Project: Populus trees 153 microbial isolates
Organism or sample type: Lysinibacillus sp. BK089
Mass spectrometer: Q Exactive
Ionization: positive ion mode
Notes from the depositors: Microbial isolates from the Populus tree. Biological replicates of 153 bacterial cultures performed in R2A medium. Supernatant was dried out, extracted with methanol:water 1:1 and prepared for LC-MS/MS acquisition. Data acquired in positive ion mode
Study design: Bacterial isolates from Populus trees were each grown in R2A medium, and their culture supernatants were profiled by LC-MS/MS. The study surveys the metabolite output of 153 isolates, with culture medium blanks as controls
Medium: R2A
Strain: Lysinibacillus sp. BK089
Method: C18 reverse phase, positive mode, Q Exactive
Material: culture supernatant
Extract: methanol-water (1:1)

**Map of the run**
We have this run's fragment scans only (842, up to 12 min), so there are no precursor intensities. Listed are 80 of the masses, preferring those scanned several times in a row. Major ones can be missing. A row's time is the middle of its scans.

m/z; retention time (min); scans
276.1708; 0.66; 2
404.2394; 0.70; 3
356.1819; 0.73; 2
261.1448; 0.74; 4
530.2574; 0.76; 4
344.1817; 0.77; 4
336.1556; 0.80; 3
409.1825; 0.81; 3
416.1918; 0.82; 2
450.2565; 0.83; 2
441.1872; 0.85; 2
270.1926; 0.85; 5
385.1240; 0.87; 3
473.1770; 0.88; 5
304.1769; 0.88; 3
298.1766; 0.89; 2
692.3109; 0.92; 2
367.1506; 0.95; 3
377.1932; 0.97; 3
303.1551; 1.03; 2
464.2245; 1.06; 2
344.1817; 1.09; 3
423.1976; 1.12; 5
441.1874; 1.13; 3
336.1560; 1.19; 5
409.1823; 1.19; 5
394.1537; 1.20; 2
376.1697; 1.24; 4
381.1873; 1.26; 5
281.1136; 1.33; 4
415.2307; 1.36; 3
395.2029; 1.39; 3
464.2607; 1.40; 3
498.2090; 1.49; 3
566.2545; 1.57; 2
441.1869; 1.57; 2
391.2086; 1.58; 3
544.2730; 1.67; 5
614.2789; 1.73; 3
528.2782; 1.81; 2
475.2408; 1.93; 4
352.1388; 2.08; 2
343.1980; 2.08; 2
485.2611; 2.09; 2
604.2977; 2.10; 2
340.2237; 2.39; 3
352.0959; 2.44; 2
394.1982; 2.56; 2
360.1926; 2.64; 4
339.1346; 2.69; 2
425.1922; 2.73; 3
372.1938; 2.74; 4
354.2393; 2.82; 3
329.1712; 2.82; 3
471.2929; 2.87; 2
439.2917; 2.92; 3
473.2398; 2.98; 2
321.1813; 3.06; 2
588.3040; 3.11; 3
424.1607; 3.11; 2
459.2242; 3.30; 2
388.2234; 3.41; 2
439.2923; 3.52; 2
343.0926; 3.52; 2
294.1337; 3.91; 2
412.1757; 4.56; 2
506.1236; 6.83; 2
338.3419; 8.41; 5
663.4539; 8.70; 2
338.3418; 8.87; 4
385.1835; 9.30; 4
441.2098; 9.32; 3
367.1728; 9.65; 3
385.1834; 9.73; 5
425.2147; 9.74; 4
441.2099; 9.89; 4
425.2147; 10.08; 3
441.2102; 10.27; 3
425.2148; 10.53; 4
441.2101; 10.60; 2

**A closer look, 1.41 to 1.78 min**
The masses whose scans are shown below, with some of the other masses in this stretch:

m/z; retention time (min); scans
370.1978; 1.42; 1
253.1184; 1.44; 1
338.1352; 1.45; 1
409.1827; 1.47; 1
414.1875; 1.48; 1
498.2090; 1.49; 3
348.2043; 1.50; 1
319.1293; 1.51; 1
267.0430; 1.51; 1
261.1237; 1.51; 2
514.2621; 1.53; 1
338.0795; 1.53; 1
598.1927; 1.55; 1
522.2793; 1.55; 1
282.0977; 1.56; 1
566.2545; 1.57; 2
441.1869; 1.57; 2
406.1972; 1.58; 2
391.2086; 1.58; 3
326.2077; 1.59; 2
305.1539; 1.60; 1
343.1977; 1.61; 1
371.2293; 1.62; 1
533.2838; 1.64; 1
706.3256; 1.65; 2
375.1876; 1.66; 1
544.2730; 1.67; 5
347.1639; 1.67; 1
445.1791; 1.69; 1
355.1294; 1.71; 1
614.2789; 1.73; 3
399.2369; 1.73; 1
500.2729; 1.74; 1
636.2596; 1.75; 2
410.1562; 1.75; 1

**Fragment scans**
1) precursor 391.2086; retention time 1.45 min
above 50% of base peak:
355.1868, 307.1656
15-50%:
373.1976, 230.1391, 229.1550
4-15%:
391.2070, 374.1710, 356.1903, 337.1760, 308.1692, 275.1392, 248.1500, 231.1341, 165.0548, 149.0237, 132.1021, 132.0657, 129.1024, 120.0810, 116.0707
Best ion formula, uncertain: C17H31N2O8+. Confidence 0.76.
Peak assignments: m/z 116.0707 C5H10NO2+ | m/z 132.0657 C5H10NO3+ | m/z 132.1021 C6H14NO2+ | m/z 149.0237 C8H5O3+ | m/z 165.0548 C9H9O3+ | m/z 229.1550 C11H21N2O3+ loss of C6H10O5 | m/z 230.1391 C11H20NO4+ loss of C6H11NO4 | m/z 231.1341 C10H19N2O4+ loss of C7H12O4 | m/z 248.1500 C11H22NO5+ loss of C6H9NO3 | m/z 275.1392 C15H19N2O3+ | m/z 307.1656 C16H23N2O4+ | m/z 337.1760 C17H25N2O5+ loss of 3 H2O | m/z 355.1868 C17H27N2O6+ loss of 2 H2O | m/z 373.1976 C17H29N2O7+ loss of H2O | m/z 391.2070 precursor

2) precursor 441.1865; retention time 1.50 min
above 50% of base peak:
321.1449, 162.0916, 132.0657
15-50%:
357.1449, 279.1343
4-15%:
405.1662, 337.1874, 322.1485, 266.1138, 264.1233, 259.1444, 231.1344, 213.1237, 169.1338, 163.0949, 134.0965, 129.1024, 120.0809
C20H29N2O9+; most likely C20H28N2O9 as [M+H]+. No structure assigned. Confidence 0.97.
Peak assignments: m/z 132.0657 C5H10NO3+ | m/z 134.0965 C9H12N+ | m/z 162.0916 C10H12NO+ | m/z 169.1338 C9H17N2O+ | m/z 213.1237 C10H17N2O3+ | m/z 231.1344 C10H19N2O4+ | m/z 259.1444 C15H19N2O2+ loss of C5H10O7 | m/z 264.1233 C14H18NO4+ loss of C6H11NO5 | m/z 279.1343 C14H19N2O4+ loss of C6H10O5 | m/z 321.1449 C16H21N2O5+ loss of C4H8O4 | m/z 357.1449 C19H21N2O5+ | m/z 405.1662 C20H25N2O7+ loss of 2 H2O

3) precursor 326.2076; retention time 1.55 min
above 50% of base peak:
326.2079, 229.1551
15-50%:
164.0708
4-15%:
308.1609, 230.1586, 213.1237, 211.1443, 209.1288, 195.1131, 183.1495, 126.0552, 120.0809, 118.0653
C16H28N3O4+; most likely C16H27N3O4 as [M+H]+. No structure assigned. Confidence 0.95. Likely class: Polypeptides.
Peak assignments: m/z 118.0653 C8H8N+ | m/z 126.0552 C6H8NO2+ | m/z 164.0708 C9H10NO2+ loss of C7H18N2O2 | m/z 183.1495 C10H19N2O+ loss of C6H9NO3 | m/z 195.1131 C10H15N2O2+ loss of C6H13NO2 | m/z 209.1288 C11H17N2O2+ loss of C5H11NO2 | m/z 211.1443 C11H19N2O2+ loss of C5H9NO2 | m/z 213.1237 C10H17N2O3+ loss of C6H11NO | m/z 229.1551 C11H21N2O3+ loss of C5H7NO | m/z 326.2079 precursor

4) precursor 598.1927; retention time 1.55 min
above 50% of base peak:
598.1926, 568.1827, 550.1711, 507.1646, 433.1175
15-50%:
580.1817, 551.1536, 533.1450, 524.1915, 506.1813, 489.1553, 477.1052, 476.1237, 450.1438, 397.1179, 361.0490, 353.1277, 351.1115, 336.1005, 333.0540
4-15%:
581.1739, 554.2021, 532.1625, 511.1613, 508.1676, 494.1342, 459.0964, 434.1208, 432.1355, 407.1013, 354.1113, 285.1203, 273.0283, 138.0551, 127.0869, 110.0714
Losses from the precursor: H2O to 580.1817, CH2O to 568.1827, C2H2O3 to 524.1915. Low-mass fragments fit 138.0551 C7H8NO2+, 127.0869 C6H11N2O+, 110.0714 C5H8N3+. Candidate ion formulas, none certain: C31H28N5O8+ 0.11.

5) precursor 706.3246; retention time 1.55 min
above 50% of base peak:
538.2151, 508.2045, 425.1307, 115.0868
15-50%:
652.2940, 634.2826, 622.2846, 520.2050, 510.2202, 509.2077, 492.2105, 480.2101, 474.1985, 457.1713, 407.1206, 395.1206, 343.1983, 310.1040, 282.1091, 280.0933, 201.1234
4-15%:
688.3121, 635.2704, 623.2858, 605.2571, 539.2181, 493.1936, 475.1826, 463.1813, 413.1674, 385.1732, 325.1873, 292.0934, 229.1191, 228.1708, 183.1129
Losses from the precursor: 3 H2O to 652.2940. Low-mass fragments fit 115.0868 C5H11N2O+.

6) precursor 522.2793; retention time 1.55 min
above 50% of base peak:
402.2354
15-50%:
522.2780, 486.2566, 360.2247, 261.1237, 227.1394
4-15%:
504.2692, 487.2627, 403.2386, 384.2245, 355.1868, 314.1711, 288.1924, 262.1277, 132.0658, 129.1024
Candidate ion formulas, none certain: C24H41N3NaO8+ 0.26.

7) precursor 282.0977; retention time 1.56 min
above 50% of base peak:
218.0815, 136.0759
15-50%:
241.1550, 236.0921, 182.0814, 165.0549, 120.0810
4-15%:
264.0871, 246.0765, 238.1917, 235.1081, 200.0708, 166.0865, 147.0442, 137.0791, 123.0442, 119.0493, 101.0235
[M+H]+ of C13H15NO6, probably O=C(O)CCC(=O)NC(Cc1ccc(O)cc1)C(=O)O. Confidence 0.72. Likely class: Carboxylic acids and derivatives.
Ranked candidates for C13H15NO6 [M+H]+: O=C(O)CCC(=O)NC(Cc1ccc(O)cc1)C(=O)O (0.72) | something else (0.28)
Peak assignments: m/z 101.0235 C4H5O3+ (piece *C(=O)CCC(=O)O) | m/z 119.0493 C8H7O+ loss of C5H9NO5 | m/z 123.0442 C7H7O2+ loss of C6H9NO4 | m/z 136.0759 C8H10NO+ tyrosine immonium | m/z 147.0442 C9H7O2+ loss of C4H9NO4 | m/z 165.0549 C9H9O3+ (piece *C(Cc1ccc(O)cc1)C(=O)O) | m/z 166.0865 C9H12NO2+ loss of C4H4O4 | m/z 182.0814 C9H12NO3+ (piece *NC(Cc1ccc(O)cc1)C(=O)O) | m/z 200.0708 C12H10NO2+ | m/z 218.0815 C12H12NO3+ loss of CH2O2 + H2O | m/z 236.0921 C12H14NO4+ loss of CH2O2 | m/z 246.0765 C13H12NO4+ loss of 2 H2O | m/z 264.0871 C13H14NO5+ loss of H2O

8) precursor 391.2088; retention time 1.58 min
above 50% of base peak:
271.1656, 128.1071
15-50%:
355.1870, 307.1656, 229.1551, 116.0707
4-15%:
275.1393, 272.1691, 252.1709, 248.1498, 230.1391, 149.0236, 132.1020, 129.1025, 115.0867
Best ion formula, uncertain: C17H31N2O8+. This scan alone may not settle the call. Confidence 0.67.
Peak assignments: m/z 115.0867 C5H11N2O+ | m/z 116.0707 C5H10NO2+ | m/z 128.1071 C7H14NO+ | m/z 132.1020 C6H14NO2+ | m/z 149.0236 C8H5O3+ | m/z 229.1551 C11H21N2O3+ loss of C6H10O5 | m/z 230.1391 C11H20NO4+ loss of C6H11NO4 | m/z 248.1498 C11H22NO5+ loss of C6H9NO3 | m/z 271.1656 C13H23N2O4+ loss of C4H8O4 | m/z 275.1393 C15H19N2O3+ | m/z 307.1656 C16H23N2O4+ | m/z 355.1870 C17H27N2O6+ loss of 2 H2O

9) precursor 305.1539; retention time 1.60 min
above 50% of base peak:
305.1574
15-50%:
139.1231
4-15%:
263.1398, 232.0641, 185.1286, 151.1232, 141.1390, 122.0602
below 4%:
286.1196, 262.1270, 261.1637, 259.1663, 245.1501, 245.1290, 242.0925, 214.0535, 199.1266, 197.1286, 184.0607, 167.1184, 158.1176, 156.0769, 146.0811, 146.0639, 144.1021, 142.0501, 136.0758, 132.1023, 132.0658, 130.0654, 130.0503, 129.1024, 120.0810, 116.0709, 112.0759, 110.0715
Losses from the precursor: CO2 to 261.1637. Low-mass fragments fit 167.1184 C9H15N2O+, 158.1176 C8H16NO2+, 151.1232 C9H15N2+, 146.0811 C6H12NO3+, 144.1021 C7H14NO2+, 142.0501 C6H8NO3+, 141.1390 C8H17N2+, 139.1231 C8H15N2+, 132.1023 C6H14NO2+, 132.0658 C5H10NO3+, 130.0654 C9H8N+, 130.0503 C5H8NO3+, 116.0709 C5H10NO2+, 112.0759 C6H10NO+, 110.0715 C5H8N3+.

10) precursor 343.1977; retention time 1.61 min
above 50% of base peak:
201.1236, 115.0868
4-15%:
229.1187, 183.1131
C15H27N4O5+; most likely C15H26N4O5 as [M+H]+. No structure assigned. Confidence 0.96.
Peak assignments: m/z 115.0868 C5H11N2O+ | m/z 183.1131 C9H15N2O2+ loss of C6H12N2O3 | m/z 201.1236 C9H17N2O3+ loss of C6H10N2O2 | m/z 229.1187 C10H17N2O4+ loss of C5H10N2O

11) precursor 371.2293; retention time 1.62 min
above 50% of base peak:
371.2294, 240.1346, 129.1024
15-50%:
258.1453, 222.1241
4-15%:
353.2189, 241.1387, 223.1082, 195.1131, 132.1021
The ion is C17H31N4O5+. Confidence 1.00.
Peak assignments: m/z 132.1021 C6H14NO2+ | m/z 195.1131 C10H15N2O2+ loss of C7H16N2O3 | m/z 222.1241 C11H16N3O2+ loss of C6H15NO3 | m/z 223.1082 C11H15N2O3+ loss of C6H16N2O2 | m/z 240.1346 C11H18N3O3+ loss of C6H13NO2 | m/z 258.1453 C11H20N3O4+ loss of C6H11NO | m/z 353.2189 C17H29N4O4+ loss of H2O | m/z 371.2294 precursor

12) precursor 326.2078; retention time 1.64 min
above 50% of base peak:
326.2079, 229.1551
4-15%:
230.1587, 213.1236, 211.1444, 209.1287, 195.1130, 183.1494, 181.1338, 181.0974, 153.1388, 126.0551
C16H28N3O4+; most likely C16H27N3O4 as [M+H]+. No structure assigned. Confidence 0.95. Likely class: Polypeptides.
Ranked candidates for C16H27N3O4 [M+H]+: Pro-Ile-Pro, CCC(C)C(NC(=O)C1CCCN1)C(=O)N1CCCC1C(=O)O (0.20) | Pro-Pro-Ile, CCC(C)C(NC(=O)C1CCCN1C(=O)C1CCCN1)C(=O)O (0.11) | Pro-Leu-Pro, CC(C)CC(NC(=O)C1CCCN1)C(=O)N1CCCC1C(=O)O (0.08) | Pro-Pro-Leu, CC(C)CC(NC(=O)C1CCCN1C(=O)C1CCCN1)C(=O)O (0.05) | something else (0.56)
Peak assignments: m/z 126.0551 C6H8NO2+ | m/z 153.1388 C9H17N2+ loss of C7H11NO4 | m/z 181.0974 C9H13N2O2+ loss of C7H15NO2 | m/z 181.1338 C10H17N2O+ loss of C6H11NO3 | m/z 183.1494 C10H19N2O+ loss of C6H9NO3 | m/z 195.1130 C10H15N2O2+ loss of C6H13NO2 | m/z 209.1287 C11H17N2O2+ loss of C5H11NO2 | m/z 211.1444 C11H19N2O2+ loss of C5H9NO2 | m/z 213.1236 C10H17N2O3+ loss of C6H11NO | m/z 229.1551 C11H21N2O3+ loss of C5H7NO | m/z 326.2079 precursor

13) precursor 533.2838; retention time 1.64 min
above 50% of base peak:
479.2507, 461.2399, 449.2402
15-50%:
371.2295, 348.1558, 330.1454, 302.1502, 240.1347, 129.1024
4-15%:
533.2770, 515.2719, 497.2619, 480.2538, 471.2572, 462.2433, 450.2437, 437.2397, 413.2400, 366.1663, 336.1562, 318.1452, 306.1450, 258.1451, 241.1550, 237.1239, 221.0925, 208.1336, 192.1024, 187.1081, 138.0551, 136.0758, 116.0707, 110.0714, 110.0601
Low-mass fragments fit 138.0551 C7H8NO2+, 110.0714 C5H8N3+.

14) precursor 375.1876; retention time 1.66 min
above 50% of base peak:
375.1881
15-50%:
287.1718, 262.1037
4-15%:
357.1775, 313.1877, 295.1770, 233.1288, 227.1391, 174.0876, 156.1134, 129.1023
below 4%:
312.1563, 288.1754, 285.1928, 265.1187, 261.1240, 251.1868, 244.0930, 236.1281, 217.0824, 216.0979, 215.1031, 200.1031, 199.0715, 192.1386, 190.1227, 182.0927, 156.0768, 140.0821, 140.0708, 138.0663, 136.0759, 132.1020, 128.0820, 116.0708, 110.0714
Best ion formula, uncertain: C15H27N4O7+. Confidence 0.64.
Peak assignments: m/z 110.0714 C5H8N3+ | m/z 116.0708 C5H10NO2+ | m/z 128.0820 C5H10N3O+ | m/z 132.1020 C6H14NO2+ | m/z 136.0759 C8H10NO+ | m/z 138.0663 C6H8N3O+ | m/z 140.0708 C7H10NO2+ | m/z 140.0821 C6H10N3O+ | m/z 156.0768 C6H10N3O2+ | m/z 156.1134 C7H14N3O+ | m/z 174.0876 C6H12N3O3+ | m/z 182.0927 C8H12N3O2+ loss of C7H15NO5 | m/z 190.1227 C12H16NO+ loss of C3H11N3O6 | m/z 192.1386 C12H18NO+ loss of C3H9N3O6 | m/z 199.0715 C8H11N2O4+ loss of C7H16N2O3 | m/z 200.1031 C8H14N3O3+ loss of C7H13NO4 | m/z 215.1031 C9H15N2O4+ loss of C6H12N2O3 | m/z 216.0979 C8H14N3O4+ loss of C7H13NO3 | m/z 217.0824 C8H13N2O5+ loss of C7H14N2O2 | m/z 227.1391 C11H19N2O3+ loss of C4H8N2O4 | m/z 233.1288 C13H17N2O2+ | m/z 236.1281 C13H18NO3+ loss of C2H9N3O4 | m/z 244.0930 C9H14N3O5+ loss of C6H13NO2 | m/z 251.1868 C13H23N4O+ loss of C2H4O6 | m/z 261.1240 C14H17N2O3+ | m/z 262.1037 C9H16N3O6+ loss of C6H11NO | m/z 265.1187 C13H17N2O4+ | m/z 285.1928 C13H25N4O3+ loss of C2H2O4 | m/z 287.1718 C12H23N4O4+ loss of C3H4O3 | m/z 295.1770 C14H23N4O3+ loss of CH4O4 | m/z 312.1563 C14H22N3O5+ loss of CH5NO2 | m/z 313.1877 C14H25N4O4+ loss of CH2O3 | m/z 357.1775 C15H25N4O6+ loss of H2O | m/z 375.1881 precursor

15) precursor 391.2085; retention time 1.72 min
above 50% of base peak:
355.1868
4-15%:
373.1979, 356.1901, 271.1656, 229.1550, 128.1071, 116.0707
C17H31N2O8+; most likely C17H30N2O8 as [M+H]+. No structure assigned. Confidence 0.85. Likely class: Carboxylic acids and derivatives. This scan alone may not settle the call.
Peak assignments: m/z 116.0707 C5H10NO2+ | m/z 128.1071 C7H14NO+ | m/z 229.1550 C11H21N2O3+ loss of C6H10O5 | m/z 271.1656 C13H23N2O4+ loss of C4H8O4 | m/z 355.1868 C17H27N2O6+ loss of 2 H2O | m/z 373.1979 C17H29N2O7+ loss of H2O

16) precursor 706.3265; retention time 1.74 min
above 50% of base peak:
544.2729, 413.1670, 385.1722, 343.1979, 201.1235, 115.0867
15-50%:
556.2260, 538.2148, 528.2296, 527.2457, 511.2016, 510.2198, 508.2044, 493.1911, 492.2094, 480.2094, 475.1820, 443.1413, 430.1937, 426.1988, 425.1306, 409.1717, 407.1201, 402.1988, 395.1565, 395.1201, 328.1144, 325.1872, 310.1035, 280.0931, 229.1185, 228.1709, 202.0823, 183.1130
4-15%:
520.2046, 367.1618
Losses from the precursor: C6H10O5 to 544.2729. Low-mass fragments fit 115.0867 C5H11N2O+.

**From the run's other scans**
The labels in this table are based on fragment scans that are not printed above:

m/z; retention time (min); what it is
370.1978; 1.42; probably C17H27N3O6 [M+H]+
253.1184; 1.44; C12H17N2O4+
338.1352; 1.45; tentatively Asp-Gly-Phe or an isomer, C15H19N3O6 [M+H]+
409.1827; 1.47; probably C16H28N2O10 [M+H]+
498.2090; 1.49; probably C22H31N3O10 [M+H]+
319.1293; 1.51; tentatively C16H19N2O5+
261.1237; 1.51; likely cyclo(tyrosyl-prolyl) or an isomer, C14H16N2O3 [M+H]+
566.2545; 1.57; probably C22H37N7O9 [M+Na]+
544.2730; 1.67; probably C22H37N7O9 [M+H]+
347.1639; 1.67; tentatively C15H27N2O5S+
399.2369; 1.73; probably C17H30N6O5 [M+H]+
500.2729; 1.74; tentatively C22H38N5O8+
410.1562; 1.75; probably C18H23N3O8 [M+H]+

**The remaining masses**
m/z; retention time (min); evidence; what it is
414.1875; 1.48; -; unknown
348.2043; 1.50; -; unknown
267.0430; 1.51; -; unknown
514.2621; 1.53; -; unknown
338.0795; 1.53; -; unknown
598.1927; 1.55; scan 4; unknown
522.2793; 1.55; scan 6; unknown
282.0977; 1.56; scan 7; likely O=C(O)CCC(=O)NC(Cc1ccc(O)cc1)C(=O)O, C13H15NO6 [M+H]+
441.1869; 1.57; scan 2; probably C20H28N2O9 [M+H]+
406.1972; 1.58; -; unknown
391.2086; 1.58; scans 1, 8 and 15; probably C17H30N2O8 [M+H]+
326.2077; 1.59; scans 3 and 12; probably C16H27N3O4 [M+H]+
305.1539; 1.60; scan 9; unknown
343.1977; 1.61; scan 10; probably C15H26N4O5 [M+H]+
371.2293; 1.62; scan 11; C17H31N4O5+
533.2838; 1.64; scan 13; unknown
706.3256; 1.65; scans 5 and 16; unknown
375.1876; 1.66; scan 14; tentatively C15H27N4O7+
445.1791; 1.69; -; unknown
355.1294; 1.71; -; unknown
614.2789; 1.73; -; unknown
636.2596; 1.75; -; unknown